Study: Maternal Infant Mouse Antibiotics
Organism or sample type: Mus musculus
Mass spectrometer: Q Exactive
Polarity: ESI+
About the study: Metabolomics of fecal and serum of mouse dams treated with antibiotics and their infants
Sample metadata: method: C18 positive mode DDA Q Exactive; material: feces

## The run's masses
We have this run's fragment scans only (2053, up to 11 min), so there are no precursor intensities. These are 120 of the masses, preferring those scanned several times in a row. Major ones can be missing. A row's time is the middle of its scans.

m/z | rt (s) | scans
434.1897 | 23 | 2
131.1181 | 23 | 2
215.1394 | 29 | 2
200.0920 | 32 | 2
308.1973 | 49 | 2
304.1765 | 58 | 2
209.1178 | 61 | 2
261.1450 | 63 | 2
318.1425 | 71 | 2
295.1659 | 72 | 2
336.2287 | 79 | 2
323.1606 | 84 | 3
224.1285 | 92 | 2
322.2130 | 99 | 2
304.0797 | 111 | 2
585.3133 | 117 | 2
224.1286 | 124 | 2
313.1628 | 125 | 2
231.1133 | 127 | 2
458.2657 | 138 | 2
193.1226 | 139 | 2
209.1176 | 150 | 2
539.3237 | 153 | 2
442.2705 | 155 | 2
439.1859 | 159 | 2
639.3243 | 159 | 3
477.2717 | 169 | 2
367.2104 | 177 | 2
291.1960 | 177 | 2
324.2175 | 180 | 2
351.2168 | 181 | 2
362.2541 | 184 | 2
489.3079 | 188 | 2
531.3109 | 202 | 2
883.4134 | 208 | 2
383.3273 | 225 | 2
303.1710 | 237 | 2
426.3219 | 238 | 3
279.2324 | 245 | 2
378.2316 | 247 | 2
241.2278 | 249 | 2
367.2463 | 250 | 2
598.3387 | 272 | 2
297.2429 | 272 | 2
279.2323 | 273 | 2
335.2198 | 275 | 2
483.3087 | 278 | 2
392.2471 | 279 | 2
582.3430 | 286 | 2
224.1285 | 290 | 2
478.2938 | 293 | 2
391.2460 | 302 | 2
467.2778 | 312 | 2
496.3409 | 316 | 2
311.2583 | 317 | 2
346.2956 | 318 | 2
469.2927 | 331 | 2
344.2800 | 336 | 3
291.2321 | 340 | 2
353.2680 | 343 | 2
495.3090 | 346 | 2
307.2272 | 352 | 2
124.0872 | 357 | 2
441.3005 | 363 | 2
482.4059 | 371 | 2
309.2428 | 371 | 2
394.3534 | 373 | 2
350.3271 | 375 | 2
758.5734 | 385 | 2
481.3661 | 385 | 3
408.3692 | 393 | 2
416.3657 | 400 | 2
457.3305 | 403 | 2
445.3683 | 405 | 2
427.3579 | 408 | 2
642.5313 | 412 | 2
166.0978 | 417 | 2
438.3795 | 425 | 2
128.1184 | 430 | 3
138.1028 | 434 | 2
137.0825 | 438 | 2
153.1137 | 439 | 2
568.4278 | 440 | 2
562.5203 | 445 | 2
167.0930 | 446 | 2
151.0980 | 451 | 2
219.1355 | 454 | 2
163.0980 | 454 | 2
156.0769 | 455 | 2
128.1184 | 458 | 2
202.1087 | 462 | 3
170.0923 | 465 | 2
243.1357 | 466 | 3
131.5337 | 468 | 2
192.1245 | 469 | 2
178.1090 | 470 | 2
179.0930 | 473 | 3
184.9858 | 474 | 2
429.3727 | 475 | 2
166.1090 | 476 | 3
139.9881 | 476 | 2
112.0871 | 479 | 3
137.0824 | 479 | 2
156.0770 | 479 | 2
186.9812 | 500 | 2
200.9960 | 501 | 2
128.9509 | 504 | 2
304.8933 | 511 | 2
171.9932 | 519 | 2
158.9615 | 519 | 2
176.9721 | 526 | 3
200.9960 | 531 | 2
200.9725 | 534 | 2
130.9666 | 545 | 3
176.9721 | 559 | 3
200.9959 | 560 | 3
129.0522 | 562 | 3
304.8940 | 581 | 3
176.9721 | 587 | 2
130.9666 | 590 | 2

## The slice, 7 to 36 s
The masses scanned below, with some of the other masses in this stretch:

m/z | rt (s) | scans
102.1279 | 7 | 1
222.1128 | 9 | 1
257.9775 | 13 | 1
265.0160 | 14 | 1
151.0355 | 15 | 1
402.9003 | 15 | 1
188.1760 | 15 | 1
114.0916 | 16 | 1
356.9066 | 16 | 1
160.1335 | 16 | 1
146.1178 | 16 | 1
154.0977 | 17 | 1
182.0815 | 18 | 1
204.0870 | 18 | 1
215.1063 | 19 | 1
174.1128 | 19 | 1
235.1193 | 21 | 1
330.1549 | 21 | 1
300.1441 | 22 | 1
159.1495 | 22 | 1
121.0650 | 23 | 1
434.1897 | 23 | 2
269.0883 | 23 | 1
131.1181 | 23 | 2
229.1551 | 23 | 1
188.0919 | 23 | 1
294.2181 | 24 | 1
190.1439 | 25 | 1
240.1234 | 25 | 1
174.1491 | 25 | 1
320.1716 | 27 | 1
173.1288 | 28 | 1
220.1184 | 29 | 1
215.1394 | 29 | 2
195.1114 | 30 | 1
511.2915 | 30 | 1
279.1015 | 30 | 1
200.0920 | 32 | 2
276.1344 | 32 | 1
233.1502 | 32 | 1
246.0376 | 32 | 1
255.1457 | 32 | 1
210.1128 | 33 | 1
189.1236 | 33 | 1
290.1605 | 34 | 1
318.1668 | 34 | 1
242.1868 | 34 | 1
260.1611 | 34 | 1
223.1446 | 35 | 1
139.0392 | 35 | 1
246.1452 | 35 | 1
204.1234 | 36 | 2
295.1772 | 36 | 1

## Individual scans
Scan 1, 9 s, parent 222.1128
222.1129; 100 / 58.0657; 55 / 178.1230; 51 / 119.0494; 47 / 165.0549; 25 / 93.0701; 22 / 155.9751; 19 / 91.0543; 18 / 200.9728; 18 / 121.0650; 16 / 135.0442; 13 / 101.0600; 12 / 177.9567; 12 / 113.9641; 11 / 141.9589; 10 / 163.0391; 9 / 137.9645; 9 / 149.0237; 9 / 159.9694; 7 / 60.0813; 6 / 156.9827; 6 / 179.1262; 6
The ion is C12H16NO3+.
Assigned peaks:
- 58.0657 C3H8N+ loss of C9H8O3
- 60.0813 C3H10N+ loss of C9H6O3
- 91.0543 C7H7+ loss of C5H9NO3
- 93.0701 C7H9+ loss of C5H7NO3
- 101.0600 C5H9O2+ loss of C7H7NO
- 119.0494 C8H7O+ loss of C4H9NO2
- 121.0650 C8H9O+ loss of C4H7NO2
- 135.0442 C8H7O2+ loss of C4H9NO
- 149.0237 C8H5O3+ loss of C4H11N
- 163.0391 C9H7O3+ loss of C3H9N
- 165.0549 C9H9O3+ loss of C3H7N
- 178.1230 C11H16NO+ loss of CO2
- 222.1129 C12H16NO3+ precursor

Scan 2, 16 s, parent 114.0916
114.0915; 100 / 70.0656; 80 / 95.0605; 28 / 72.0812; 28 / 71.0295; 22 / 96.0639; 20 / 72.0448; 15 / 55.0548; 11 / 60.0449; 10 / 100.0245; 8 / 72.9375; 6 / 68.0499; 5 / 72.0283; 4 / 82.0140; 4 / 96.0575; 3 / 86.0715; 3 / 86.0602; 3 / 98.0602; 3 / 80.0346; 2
The ion is C6H12NO+. May be an in-source fragment.
Assigned peaks:
- 55.0548 C4H7+ loss of C2H5NO
- 60.0449 C2H6NO+ loss of C4H6
- 68.0499 C4H6N+ loss of C2H6O
- 70.0656 C4H8N+ loss of C2H4O
- 72.0448 C3H6NO+ loss of C3H6
- 72.0812 C4H10N+ loss of C2H2O
- 114.0915 C6H12NO+ precursor

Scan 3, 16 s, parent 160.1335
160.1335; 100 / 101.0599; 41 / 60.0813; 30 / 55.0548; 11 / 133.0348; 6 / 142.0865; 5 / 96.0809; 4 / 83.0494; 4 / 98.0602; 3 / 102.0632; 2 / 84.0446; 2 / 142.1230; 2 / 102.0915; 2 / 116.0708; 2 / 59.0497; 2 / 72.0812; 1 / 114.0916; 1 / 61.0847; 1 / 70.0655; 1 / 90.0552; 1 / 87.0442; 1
The ion is C8H18NO2+.
Assigned peaks:
- 55.0548 C4H7+ loss of C4H11NO2
- 59.0497 C3H7O+ loss of C5H11NO
- 60.0813 C3H10N+ loss of C5H8O2
- 83.0494 C5H7O+
- 84.0446 C4H6NO+
- 96.0809 C6H10N+
- 98.0602 C5H8NO+
- 101.0599 C5H9O2+ loss of C3H9N
- 102.0915 C5H12NO+ loss of C3H6O
- 116.0708 C5H10NO2+ loss of C3H8
- 142.1230 C8H16NO+ loss of H2O
- 160.1335 C8H18NO2+ precursor

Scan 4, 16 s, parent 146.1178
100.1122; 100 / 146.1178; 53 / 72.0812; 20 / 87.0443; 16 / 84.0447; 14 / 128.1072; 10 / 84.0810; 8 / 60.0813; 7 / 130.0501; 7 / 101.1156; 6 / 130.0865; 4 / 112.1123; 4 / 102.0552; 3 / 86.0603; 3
The ion is C7H16NO2+. Class: Carboxylic acids and derivatives.
Assigned peaks:
- 60.0813 C3H10N+ loss of C4H6O2
- 72.0812 C4H10N+ loss of C3H6O2
- 84.0447 C4H6NO+
- 84.0810 C5H10N+ loss of C2H6O2
- 87.0443 C4H7O2+ loss of C3H9N
- 100.1122 C6H14N+ loss of CH2O2
- 128.1072 C7H14NO+ loss of H2O
- 130.0865 C6H12NO2+ loss of CH4
- 146.1178 C7H16NO2+ precursor

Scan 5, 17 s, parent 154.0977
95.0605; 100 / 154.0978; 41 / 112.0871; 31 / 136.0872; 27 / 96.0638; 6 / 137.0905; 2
The ion is C7H12N3O+.
Assigned peaks:
- 95.0605 C5H7N2+ loss of C2H5NO
- 112.0871 C5H10N3+ loss of C2H2O
- 136.0872 C7H10N3+ loss of H2O
- 154.0978 C7H12N3O+ precursor

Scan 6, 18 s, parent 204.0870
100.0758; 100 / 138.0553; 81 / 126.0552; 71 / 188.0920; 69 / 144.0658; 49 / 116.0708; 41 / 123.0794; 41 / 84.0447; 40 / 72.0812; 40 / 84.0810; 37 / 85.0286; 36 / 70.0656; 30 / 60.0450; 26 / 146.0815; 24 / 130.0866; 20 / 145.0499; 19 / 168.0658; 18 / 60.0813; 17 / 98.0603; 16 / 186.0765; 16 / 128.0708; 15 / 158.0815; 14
The ion is C8H14NO5+.
Assigned peaks:
- 60.0450 C2H6NO+ loss of C6H8O4
- 60.0813 C3H10N+ loss of C5H4O5
- 70.0656 C4H8N+ loss of C4H6O5
- 72.0812 C4H10N+ loss of C4H4O5
- 84.0447 C4H6NO+ loss of C4H8O4
- 84.0810 C5H10N+ loss of C3H4O5
- 85.0286 C4H5O2+ loss of C4H9NO3
- 98.0603 C5H8NO+ loss of C3H6O4
- 100.0758 C5H10NO+ loss of C3H4O4
- 116.0708 C5H10NO2+ loss of C3H4O3
- 126.0552 C6H8NO2+ loss of C2H6O3
- 128.0708 C6H10NO2+ loss of C2H4O3
- 130.0866 C6H12NO2+ loss of C2H2O3
- 138.0553 C7H8NO2+
- 144.0658 C6H10NO3+ loss of C2H4O2
- 145.0499 C6H9O4+ loss of C2H5NO
- 146.0815 C6H12NO3+ loss of C2H2O2
- 158.0815 C7H12NO3+ loss of CH2O2
- 168.0658 C8H10NO3+ loss of 2 H2O
- 186.0765 C8H12NO4+ loss of H2O
Possible structures (probability):
- 0.07 N2-Acetyl-aminoadipate, CC(=O)NC(CCCC(=O)O)C(=O)O as [M+H]+
- 0.05 N-acetylglucosamine, CC(=O)NC1C(O)OC(CO)C(O)C1O as [M+H-H2O]+
- 0.03 CC(=O)NC1=CC(O)C(CO)OC1O as [M+H]+
- 0.03 2-Acetamidoglucal, CC(=O)NC1=COC(CO)C(O)C1O as [M+H]+
- 0.82 not listed

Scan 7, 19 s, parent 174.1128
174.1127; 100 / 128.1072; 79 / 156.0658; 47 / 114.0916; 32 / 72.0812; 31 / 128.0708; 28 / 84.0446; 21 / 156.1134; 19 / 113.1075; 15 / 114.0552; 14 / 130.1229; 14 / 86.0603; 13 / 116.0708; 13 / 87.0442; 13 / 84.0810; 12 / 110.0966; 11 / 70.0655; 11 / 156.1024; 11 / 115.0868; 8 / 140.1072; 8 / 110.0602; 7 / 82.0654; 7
Ion C8H16NO3+, likely [M+H]+ of C8H15NO3; structure open.
Assigned peaks:
- 70.0655 C4H8N+ loss of C4H8O3
- 72.0812 C4H10N+ loss of C4H6O3
- 82.0654 C5H8N+ loss of C3H8O3
- 84.0446 C4H6NO+ loss of C4H10O2
- 84.0810 C5H10N+ loss of C3H6O3
- 86.0603 C4H8NO+ loss of C4H8O2
- 87.0442 C4H7O2+ loss of C4H9NO
- 110.0602 C6H8NO+
- 110.0966 C7H12N+ loss of CH2O2 + H2O
- 114.0552 C5H8NO2+ loss of C3H8O
- 114.0916 C6H12NO+ loss of C2H4O2
- 116.0708 C5H10NO2+ loss of C3H6O
- 128.0708 C6H10NO2+ loss of C2H6O
- 128.1072 C7H14NO+ loss of CH2O2
- 130.1229 C7H16NO+ loss of CO2
- 156.1024 C8H14NO2+ loss of H2O
- 174.1127 C8H16NO3+ precursor

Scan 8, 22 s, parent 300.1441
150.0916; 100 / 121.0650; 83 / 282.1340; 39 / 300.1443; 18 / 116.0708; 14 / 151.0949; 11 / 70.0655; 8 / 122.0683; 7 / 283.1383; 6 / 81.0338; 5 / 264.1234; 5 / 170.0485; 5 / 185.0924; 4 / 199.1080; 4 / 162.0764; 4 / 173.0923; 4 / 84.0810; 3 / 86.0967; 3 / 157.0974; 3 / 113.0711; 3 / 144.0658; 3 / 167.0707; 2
Ion C14H22NO6+, likely [M+H]+ of C14H21NO6; structure open.
Assigned peaks:
- 70.0655 C4H8N+
- 81.0338 C5H5O+
- 116.0708 C5H10NO2+ loss of C9H12O4
- 121.0650 C8H9O+ loss of C6H13NO5
- 150.0916 C9H12NO+ loss of C5H10O5
- 264.1234 C14H18NO4+ loss of 2 H2O
- 282.1340 C14H20NO5+ loss of H2O
- 300.1443 C14H22NO6+ precursor
Possible structures for C14H21NO6 [M+H]+ (probability):
- 0.07 OCC1OC(O)(CNCCc2ccc(O)cc2)C(O)C1O (in silico)
- 0.07 O=C(CNCCc1ccc(O)cc1)C(O)C(O)C(O)CO (in silico)
- 0.86 not listed

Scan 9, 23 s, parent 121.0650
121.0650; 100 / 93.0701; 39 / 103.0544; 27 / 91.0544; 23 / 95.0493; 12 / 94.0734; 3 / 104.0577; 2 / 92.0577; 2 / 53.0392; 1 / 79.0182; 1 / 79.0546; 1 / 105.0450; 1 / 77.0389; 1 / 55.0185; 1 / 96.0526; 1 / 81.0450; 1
The ion is C8H9O+.
Assigned peaks:
- 91.0544 C7H7+ loss of CH2O
- 93.0701 C7H9+ loss of CO
- 95.0493 C6H7O+ loss of C2H2
- 103.0544 C8H7+ loss of H2O
- 121.0650 C8H9O+ precursor

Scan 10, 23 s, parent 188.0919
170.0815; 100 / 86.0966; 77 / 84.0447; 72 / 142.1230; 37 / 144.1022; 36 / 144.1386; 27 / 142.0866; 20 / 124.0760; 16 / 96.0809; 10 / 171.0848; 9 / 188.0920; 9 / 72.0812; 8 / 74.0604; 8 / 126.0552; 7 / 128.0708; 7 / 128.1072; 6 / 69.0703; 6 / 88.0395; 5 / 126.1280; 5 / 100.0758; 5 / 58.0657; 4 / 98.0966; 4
The ion is C8H14NO4+. Class: Carboxylic acids and derivatives.
Assigned peaks:
- 58.0657 C3H8N+ loss of C5H6O4
- 69.0703 C5H9+ loss of C3H5NO4
- 72.0812 C4H10N+ loss of C4H4O4
- 74.0604 C3H8NO+ loss of C5H6O3
- 84.0447 C4H6NO+ loss of C4H8O3
- 86.0966 C5H12N+ loss of C3H2O4
- 88.0395 C3H6NO2+ loss of C5H8O2
- 96.0809 C6H10N+ loss of C2H4O4
- 100.0758 C5H10NO+ loss of C3H4O3
- 124.0760 C7H10NO+ loss of CH2O2 + H2O
- 126.0552 C6H8NO2+ loss of C2H6O2
- 128.0708 C6H10NO2+ loss of C2H4O2
- 142.0866 C7H12NO2+ loss of CH2O2
- 144.1022 C7H14NO2+ loss of CO2
- 170.0815 C8H12NO3+ loss of H2O
- 188.0920 C8H14NO4+ precursor

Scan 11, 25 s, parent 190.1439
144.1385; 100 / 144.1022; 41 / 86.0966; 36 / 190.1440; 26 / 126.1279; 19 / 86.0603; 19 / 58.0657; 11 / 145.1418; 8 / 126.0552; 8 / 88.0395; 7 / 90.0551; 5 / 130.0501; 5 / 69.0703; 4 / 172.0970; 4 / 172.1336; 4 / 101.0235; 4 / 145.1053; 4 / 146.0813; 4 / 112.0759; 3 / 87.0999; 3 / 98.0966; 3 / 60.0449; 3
The ion is C9H20NO3+.
Assigned peaks:
- 58.0657 C3H8N+ loss of C6H12O3
- 69.0703 C5H9+ loss of C4H11NO3
- 86.0603 C4H8NO+ loss of C5H12O2
- 86.0966 C5H12N+ loss of C4H8O3
- 88.0395 C3H6NO2+ loss of C6H14O
- 90.0551 C3H8NO2+ loss of C6H12O
- 126.1279 C8H16N+ loss of CH2O2 + H2O
- 144.1022 C7H14NO2+ loss of C2H6O
- 144.1385 C8H18NO+ loss of CH2O2
- 190.1440 C9H20NO3+ precursor

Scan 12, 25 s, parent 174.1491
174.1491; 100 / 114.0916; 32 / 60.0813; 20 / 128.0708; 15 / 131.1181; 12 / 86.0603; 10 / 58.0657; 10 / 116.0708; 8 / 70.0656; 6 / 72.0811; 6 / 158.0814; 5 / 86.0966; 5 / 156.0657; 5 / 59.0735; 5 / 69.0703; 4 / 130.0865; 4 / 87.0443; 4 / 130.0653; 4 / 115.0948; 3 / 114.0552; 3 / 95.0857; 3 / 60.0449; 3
The ion is C9H20NO2+.
Assigned peaks:
- 58.0657 C3H8N+ loss of C6H12O2
- 60.0449 C2H6NO+ loss of C7H14O
- 60.0813 C3H10N+ loss of C6H10O2
- 69.0703 C5H9+ loss of C4H11NO2
- 70.0656 C4H8N+ loss of C5H12O2
- 72.0811 C4H10N+ loss of C5H10O2
- 86.0603 C4H8NO+ loss of C5H12O
- 86.0966 C5H12N+ loss of C4H8O2
- 87.0443 C4H7O2+ loss of C5H13N
- 95.0857 C7H11+
- 114.0916 C6H12NO+ loss of C3H8O
- 116.0708 C5H10NO2+ loss of C4H10
- 130.0865 C6H12NO2+ loss of C3H8
- 174.1491 C9H20NO2+ precursor

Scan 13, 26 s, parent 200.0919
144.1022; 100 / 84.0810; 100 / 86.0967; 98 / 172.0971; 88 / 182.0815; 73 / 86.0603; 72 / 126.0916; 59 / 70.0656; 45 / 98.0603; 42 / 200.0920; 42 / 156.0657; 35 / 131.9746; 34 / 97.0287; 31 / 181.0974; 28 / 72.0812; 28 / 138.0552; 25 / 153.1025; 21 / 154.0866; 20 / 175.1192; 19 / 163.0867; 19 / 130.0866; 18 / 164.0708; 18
The ion is C9H14NO4+.
Assigned peaks:
- 70.0656 C4H8N+ loss of C5H6O4
- 72.0812 C4H10N+ loss of C5H4O4
- 84.0810 C5H10N+ loss of C4H4O4
- 86.0603 C4H8NO+ loss of C5H6O3
- 86.0967 C5H12N+ loss of C4H2O4
- 97.0287 C5H5O2+ loss of C4H9NO2
- 98.0603 C5H8NO+ loss of C4H6O3
- 126.0916 C7H12NO+ loss of C2H2O3
- 130.0866 C6H12NO2+ loss of C3H2O2
- 138.0552 C7H8NO2+ loss of C2H6O2
- 144.1022 C7H14NO2+ loss of C2O2
- 154.0866 C8H12NO2+ loss of CH2O2
- 156.0657 C7H10NO3+ loss of C2H4O
- 164.0708 C9H10NO2+ loss of 2 H2O
- 172.0971 C8H14NO3+ loss of CO
- 182.0815 C9H12NO3+ loss of H2O
- 200.0920 C9H14NO4+ precursor

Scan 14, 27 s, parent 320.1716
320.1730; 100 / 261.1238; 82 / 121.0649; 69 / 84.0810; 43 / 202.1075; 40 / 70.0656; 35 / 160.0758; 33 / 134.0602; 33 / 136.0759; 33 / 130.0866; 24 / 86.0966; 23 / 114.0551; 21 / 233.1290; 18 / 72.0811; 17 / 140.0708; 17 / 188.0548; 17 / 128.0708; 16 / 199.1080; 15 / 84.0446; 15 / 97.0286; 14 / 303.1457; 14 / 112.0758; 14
Mass differences fit NH3 to 303.1457. Low-mass fragments fit 140.0708 C7H10NO2+, 136.0759 C8H10NO+, 130.0866 C6H12NO2+, 128.0708 C6H10NO2+, 121.0649 C8H9O+, 114.0551 C5H8NO2+, 112.0758 C6H10NO+, 97.0286 C5H5O2+, 86.0966 C5H12N+, 84.0810 C5H10N+, 84.0446 C4H6NO+, 72.0811 C4H10N+, 70.0656 C4H8N+. Often a marker: 136.0759 (tyrosine immonium), 86.0966 (leucine or isoleucine immonium), 84.0810 (lysine or pipecolate immonium); isomers are possible.

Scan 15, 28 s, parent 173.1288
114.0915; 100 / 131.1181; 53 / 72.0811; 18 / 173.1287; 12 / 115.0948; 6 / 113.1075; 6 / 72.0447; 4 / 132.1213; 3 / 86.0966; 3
[M+H]+ of N-(4-acetamidobutyl)acetamide (C8H16N2O2); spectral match. N(CCCCNC(C)=O)C(C)=O.
Assigned peaks:
- 72.0447 C3H6NO+ loss of C5H11NO
- 72.0811 C4H10N+ loss of C4H7NO2
- 86.0966 C5H12N+ loss of C3H5NO2
- 113.1075 C6H13N2+ loss of C2H4O2
- 114.0915 C6H12NO+ from *CCCCNC(C)=O
- 131.1181 C6H15N2O+ loss of C2H2O
- 173.1287 C8H17N2O2+ precursor

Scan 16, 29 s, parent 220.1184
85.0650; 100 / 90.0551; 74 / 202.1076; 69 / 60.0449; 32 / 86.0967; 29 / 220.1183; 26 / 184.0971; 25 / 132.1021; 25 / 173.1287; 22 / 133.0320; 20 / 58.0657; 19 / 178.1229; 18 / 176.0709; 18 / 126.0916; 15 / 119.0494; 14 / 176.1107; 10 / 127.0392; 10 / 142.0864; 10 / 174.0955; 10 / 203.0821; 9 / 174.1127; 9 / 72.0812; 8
Ion C9H18NO5+, likely [M+H]+ of C9H17NO5; structure open.
Assigned peaks:
- 58.0657 C3H8N+ loss of C6H10O5
- 60.0449 C2H6NO+ loss of C7H12O4
- 72.0812 C4H10N+ loss of C5H8O5
- 85.0650 C5H9O+ loss of C4H9NO4
- 86.0967 C5H12N+ loss of C4H6O5
- 90.0551 C3H8NO2+ loss of C6H10O3
- 119.0494 C8H7O+
- 126.0916 C7H12NO+ loss of C2H6O4
- 127.0392 C6H7O3+
- 132.1021 C6H14NO2+ loss of C3H4O3
- 142.0864 C7H12NO2+ loss of C2H6O3
- 174.1127 C8H16NO3+ loss of CH2O2
- 184.0971 C9H14NO3+ loss of 2 H2O
- 202.1076 C9H16NO4+ loss of H2O
- 220.1183 C9H18NO5+ precursor
Possible structures for C9H17NO5 [M+H]+ (probability):
- 0.27 pantothenic acid, CC(C)(CO)C(O)C(=O)NCCC(=O)O
- 0.73 not listed

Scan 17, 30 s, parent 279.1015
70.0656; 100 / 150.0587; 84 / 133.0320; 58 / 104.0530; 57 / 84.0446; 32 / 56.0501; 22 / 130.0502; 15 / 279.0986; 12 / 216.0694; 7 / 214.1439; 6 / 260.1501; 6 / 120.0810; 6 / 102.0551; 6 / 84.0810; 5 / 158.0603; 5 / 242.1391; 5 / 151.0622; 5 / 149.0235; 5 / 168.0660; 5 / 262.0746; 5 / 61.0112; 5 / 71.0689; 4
[M+H]+ of C10H18N2O5S: gamma-Glutamylmethionine, CSCCC(NC(=O)CCC(N)C(=O)O)C(=O)O.
Assigned peaks:
- 56.0501 C3H6N+
- 61.0112 C2H5S+
- 70.0656 C4H8N+
- 84.0446 C4H6NO+ loss of C6H13NO4S
- 84.0810 C5H10N+ loss of C5H9NO5S
- 102.0551 C4H8NO2+ from *CCC(N)C(=O)O
- 104.0530 C4H10NS+ loss of C6H9NO5
- 120.0810 C8H10N+
- 130.0502 C5H8NO3+ from *C(=O)CCC(N)C(=O)O
- 133.0320 C5H9O2S+ from *C(CCSC)C(=O)O
- 149.0235 C8H5O3+
- 150.0587 C5H12NO2S+ from *NC(CCSC)C(=O)O
- 168.0660 C8H10NO3+
- 216.0694 C9H14NO3S+ loss of CH5NO2
- 262.0746 C10H16NO5S+ loss of NH3
- 279.0986 C10H19N2O5S+ precursor
Possible structures for C10H18N2O5S [M+H]+ (probability):
- 0.95 gamma-Glutamylmethionine, CSCCC(NC(=O)CCC(N)C(=O)O)C(=O)O
- 0.05 not listed

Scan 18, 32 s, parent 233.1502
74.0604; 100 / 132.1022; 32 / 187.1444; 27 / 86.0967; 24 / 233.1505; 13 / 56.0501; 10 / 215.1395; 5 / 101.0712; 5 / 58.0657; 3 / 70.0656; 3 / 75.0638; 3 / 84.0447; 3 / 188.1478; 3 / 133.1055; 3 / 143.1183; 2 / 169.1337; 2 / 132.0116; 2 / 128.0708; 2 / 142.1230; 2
The ion is C10H21N2O4+. Class: Carboxylic acids and derivatives.
Assigned peaks:
- 56.0501 C3H6N+ loss of C7H15NO4
- 74.0604 C3H8NO+ loss of C7H13NO3
- 86.0967 C5H12N+ loss of C5H9NO4
- 101.0712 C4H9N2O+ loss of C6H12O3
- 132.1022 C6H14NO2+ loss of C4H7NO2
- 187.1444 C9H19N2O2+ loss of CH2O2
- 215.1395 C10H19N2O3+ loss of H2O
- 233.1505 C10H21N2O4+ precursor

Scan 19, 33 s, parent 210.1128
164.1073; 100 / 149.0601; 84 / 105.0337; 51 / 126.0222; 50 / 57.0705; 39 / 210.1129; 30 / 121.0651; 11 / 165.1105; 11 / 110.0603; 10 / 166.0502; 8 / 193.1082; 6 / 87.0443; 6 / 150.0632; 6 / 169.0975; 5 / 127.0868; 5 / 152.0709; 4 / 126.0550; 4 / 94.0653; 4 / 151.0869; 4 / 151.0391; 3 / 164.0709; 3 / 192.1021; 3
The ion is C11H16NO3+.
Assigned peaks:
- 57.0705 C4H9+ loss of C7H7NO3
- 87.0443 C4H7O2+ loss of C7H9NO
- 105.0337 C7H5O+ loss of C4H11NO2
- 110.0603 C6H8NO+ loss of C5H8O2
- 121.0651 C8H9O+ loss of C3H7NO2
- 149.0601 C9H9O2+ loss of C2H7NO
- 152.0709 C8H10NO2+ loss of C3H6O
- 164.1073 C10H14NO+ loss of CH2O2
- 166.0502 C8H8NO3+ loss of C3H8
- 210.1129 C11H16NO3+ precursor

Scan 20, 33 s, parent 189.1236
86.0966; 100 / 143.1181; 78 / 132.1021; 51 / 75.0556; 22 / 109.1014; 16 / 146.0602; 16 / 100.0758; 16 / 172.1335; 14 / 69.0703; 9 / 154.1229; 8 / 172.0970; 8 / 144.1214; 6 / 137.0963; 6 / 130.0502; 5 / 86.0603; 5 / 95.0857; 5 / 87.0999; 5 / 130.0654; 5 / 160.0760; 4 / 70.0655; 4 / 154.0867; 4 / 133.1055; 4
Ion C8H17N2O3+, likely [M+H]+ of C8H16N2O3; structure open. Class: Carboxylic acids and derivatives.
Assigned peaks:
- 69.0703 C5H9+ loss of C3H8N2O3
- 70.0655 C4H8N+ loss of C4H9NO3
- 75.0556 C2H7N2O+ loss of C6H10O2
- 86.0603 C4H8NO+ loss of C4H9NO2
- 86.0966 C5H12N+ loss of C3H5NO3
- 95.0857 C7H11+ loss of CH6N2O3
- 100.0758 C5H10NO+ loss of C3H7NO2
- 130.0502 C5H8NO3+ loss of C3H9N
- 132.1021 C6H14NO2+ loss of C2H3NO
- 143.1181 C7H15N2O+ loss of CH2O2
- 154.0867 C8H12NO2+ loss of H2O + NH3
- 172.0970 C8H14NO3+ loss of NH3
Possible structures for C8H16N2O3 [M+H]+ (probability):
- 0.14 Gly-Ile, CCC(C)C(NC(=O)CN)C(=O)O
- 0.12 Gly-Leu, CC(C)CC(NC(=O)CN)C(=O)O
- 0.74 not listed

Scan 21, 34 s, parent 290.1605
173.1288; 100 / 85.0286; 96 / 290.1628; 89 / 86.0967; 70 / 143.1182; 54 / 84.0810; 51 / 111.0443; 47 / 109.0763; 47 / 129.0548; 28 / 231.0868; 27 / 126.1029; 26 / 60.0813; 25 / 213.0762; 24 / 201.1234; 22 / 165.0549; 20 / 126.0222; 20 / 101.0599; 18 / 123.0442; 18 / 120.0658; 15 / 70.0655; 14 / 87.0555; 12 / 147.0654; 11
Fragments are those of a acylcarnitine. Mass fits CAR 6:1;O2, C13H23NO6, as [M+H]+.
Assigned peaks:
- 60.0813 C3H10N+
- 70.0655 C4H8N+
- 84.0810 C5H10N+
- 85.0286 C4H5O2+
- 86.0967 C5H12N+
- 101.0599 C5H9O2+ loss of C8H15NO4
- 111.0443 C6H7O2+ loss of C7H17NO4
- 120.0658 C4H10NO3+ loss of C9H14O3
- 123.0442 C7H7O2+
- 129.0548 C6H9O3+ loss of C7H15NO3
- 147.0654 C6H11O4+ loss of C7H13NO2
- 213.0762 C10H13O5+
- 231.0868 C10H15O6+ loss of C3H9N
- 290.1628 C13H24NO6+ precursor

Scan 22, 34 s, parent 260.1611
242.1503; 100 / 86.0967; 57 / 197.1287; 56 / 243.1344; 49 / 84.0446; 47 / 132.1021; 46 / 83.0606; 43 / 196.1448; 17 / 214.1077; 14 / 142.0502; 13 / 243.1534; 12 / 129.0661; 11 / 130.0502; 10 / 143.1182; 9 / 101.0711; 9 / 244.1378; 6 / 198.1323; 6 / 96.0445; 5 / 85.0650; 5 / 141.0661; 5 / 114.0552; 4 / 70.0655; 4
Ion C11H22N3O4+, likely [M+H]+ of C11H21N3O4; structure open.
Assigned peaks:
- 70.0655 C4H8N+ loss of C7H14N2O4
- 83.0606 C4H7N2+ loss of C7H15NO4
- 84.0446 C4H6NO+ loss of C7H16N2O3
- 85.0650 C5H9O+ loss of C6H13N3O3
- 86.0967 C5H12N+ loss of C6H10N2O4
- 96.0445 C5H6NO+ loss of C6H16N2O3
- 101.0711 C4H9N2O+ loss of C7H13NO3
- 114.0552 C5H8NO2+ loss of C6H14N2O2
- 129.0661 C5H9N2O2+ loss of C6H13NO2
- 130.0502 C5H8NO3+ loss of C6H14N2O
- 132.1021 C6H14NO2+ loss of C5H8N2O2
- 141.0661 C6H9N2O2+ loss of C5H13NO2
- 142.0502 C6H8NO3+ loss of C5H14N2O
- 143.1182 C7H15N2O+ loss of C4H7NO3
- 196.1448 C10H18N3O+ loss of CH2O2 + H2O
- 197.1287 C10H17N2O2+ loss of CH5NO2
- 214.1077 C10H16NO4+ loss of CH6N2
- 242.1503 C11H20N3O3+ loss of H2O
- 243.1344 C11H19N2O4+ loss of NH3
Possible structures for C11H21N3O4 [M+H]+ (probability):
- 0.10 Gln-Ile, CCC(C)C(NC(=O)C(N)CCC(N)=O)C(=O)O
- 0.06 Gln-Leu, CC(C)CC(NC(=O)C(N)CCC(N)=O)C(=O)O
- 0.84 not listed

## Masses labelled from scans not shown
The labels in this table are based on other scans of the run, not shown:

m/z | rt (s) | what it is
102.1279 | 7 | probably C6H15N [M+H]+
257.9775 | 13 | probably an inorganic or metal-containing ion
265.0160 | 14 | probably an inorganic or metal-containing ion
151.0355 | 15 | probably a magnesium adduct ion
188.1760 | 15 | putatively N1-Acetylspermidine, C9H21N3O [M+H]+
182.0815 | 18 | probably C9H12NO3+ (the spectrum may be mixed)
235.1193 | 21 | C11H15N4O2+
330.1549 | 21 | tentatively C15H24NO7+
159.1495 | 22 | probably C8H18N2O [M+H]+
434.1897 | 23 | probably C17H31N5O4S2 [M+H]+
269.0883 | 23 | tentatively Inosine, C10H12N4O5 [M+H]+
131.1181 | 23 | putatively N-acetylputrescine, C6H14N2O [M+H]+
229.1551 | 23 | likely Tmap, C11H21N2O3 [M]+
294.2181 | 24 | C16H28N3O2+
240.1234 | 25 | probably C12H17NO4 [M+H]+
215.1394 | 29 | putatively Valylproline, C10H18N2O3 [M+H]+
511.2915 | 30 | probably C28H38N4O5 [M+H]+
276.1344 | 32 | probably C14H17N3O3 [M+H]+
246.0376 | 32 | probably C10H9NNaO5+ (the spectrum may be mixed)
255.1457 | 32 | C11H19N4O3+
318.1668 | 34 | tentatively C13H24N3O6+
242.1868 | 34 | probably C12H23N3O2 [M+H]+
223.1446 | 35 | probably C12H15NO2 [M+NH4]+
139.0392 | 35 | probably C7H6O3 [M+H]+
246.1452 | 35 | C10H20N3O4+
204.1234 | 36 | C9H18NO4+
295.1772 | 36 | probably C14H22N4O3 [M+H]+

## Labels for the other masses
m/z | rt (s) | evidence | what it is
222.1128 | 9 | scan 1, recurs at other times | C12H16NO3+ (perhaps background, or a peak's tail)
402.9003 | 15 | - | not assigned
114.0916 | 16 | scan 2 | C6H12NO+
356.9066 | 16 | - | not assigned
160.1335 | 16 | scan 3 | C8H18NO2+
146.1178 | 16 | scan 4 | C7H16NO2+
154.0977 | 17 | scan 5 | C7H12N3O+
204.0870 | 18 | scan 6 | C8H14NO5+
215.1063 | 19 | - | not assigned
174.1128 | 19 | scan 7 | probably C8H15NO3 [M+H]+
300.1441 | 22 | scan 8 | probably C14H21NO6 [M+H]+
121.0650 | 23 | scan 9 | C8H9O+
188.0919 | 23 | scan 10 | C8H14NO4+
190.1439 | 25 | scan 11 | C9H20NO3+
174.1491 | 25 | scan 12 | C9H20NO2+
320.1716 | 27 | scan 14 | not assigned
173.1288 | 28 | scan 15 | putatively N-(4-acetamidobutyl)acetamide, C8H16N2O2 [M+H]+
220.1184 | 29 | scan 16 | probably C9H17NO5 [M+H]+
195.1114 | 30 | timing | probably [M+Na]+ of the molecule that gives 173.1288 (putatively N-(4-acetamidobutyl)acetamide)
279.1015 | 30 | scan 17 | gamma-Glutamylmethionine, C10H18N2O5S [M+H]+
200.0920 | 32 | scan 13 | C9H14NO4+
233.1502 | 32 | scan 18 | C10H21N2O4+
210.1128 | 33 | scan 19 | C11H16NO3+
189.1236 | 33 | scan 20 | probably C8H16N2O3 [M+H]+
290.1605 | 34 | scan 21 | CAR 6:1;O2, C13H23NO6 [M+H]+
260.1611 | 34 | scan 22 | probably C11H21N3O4 [M+H]+

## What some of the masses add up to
- At 28 s, 2 masses probably come from one molecule, putatively N-(4-acetamidobutyl)acetamide (C8H16N2O2): 173.1288 [M+H]+ and 195.1114 [M+Na]+.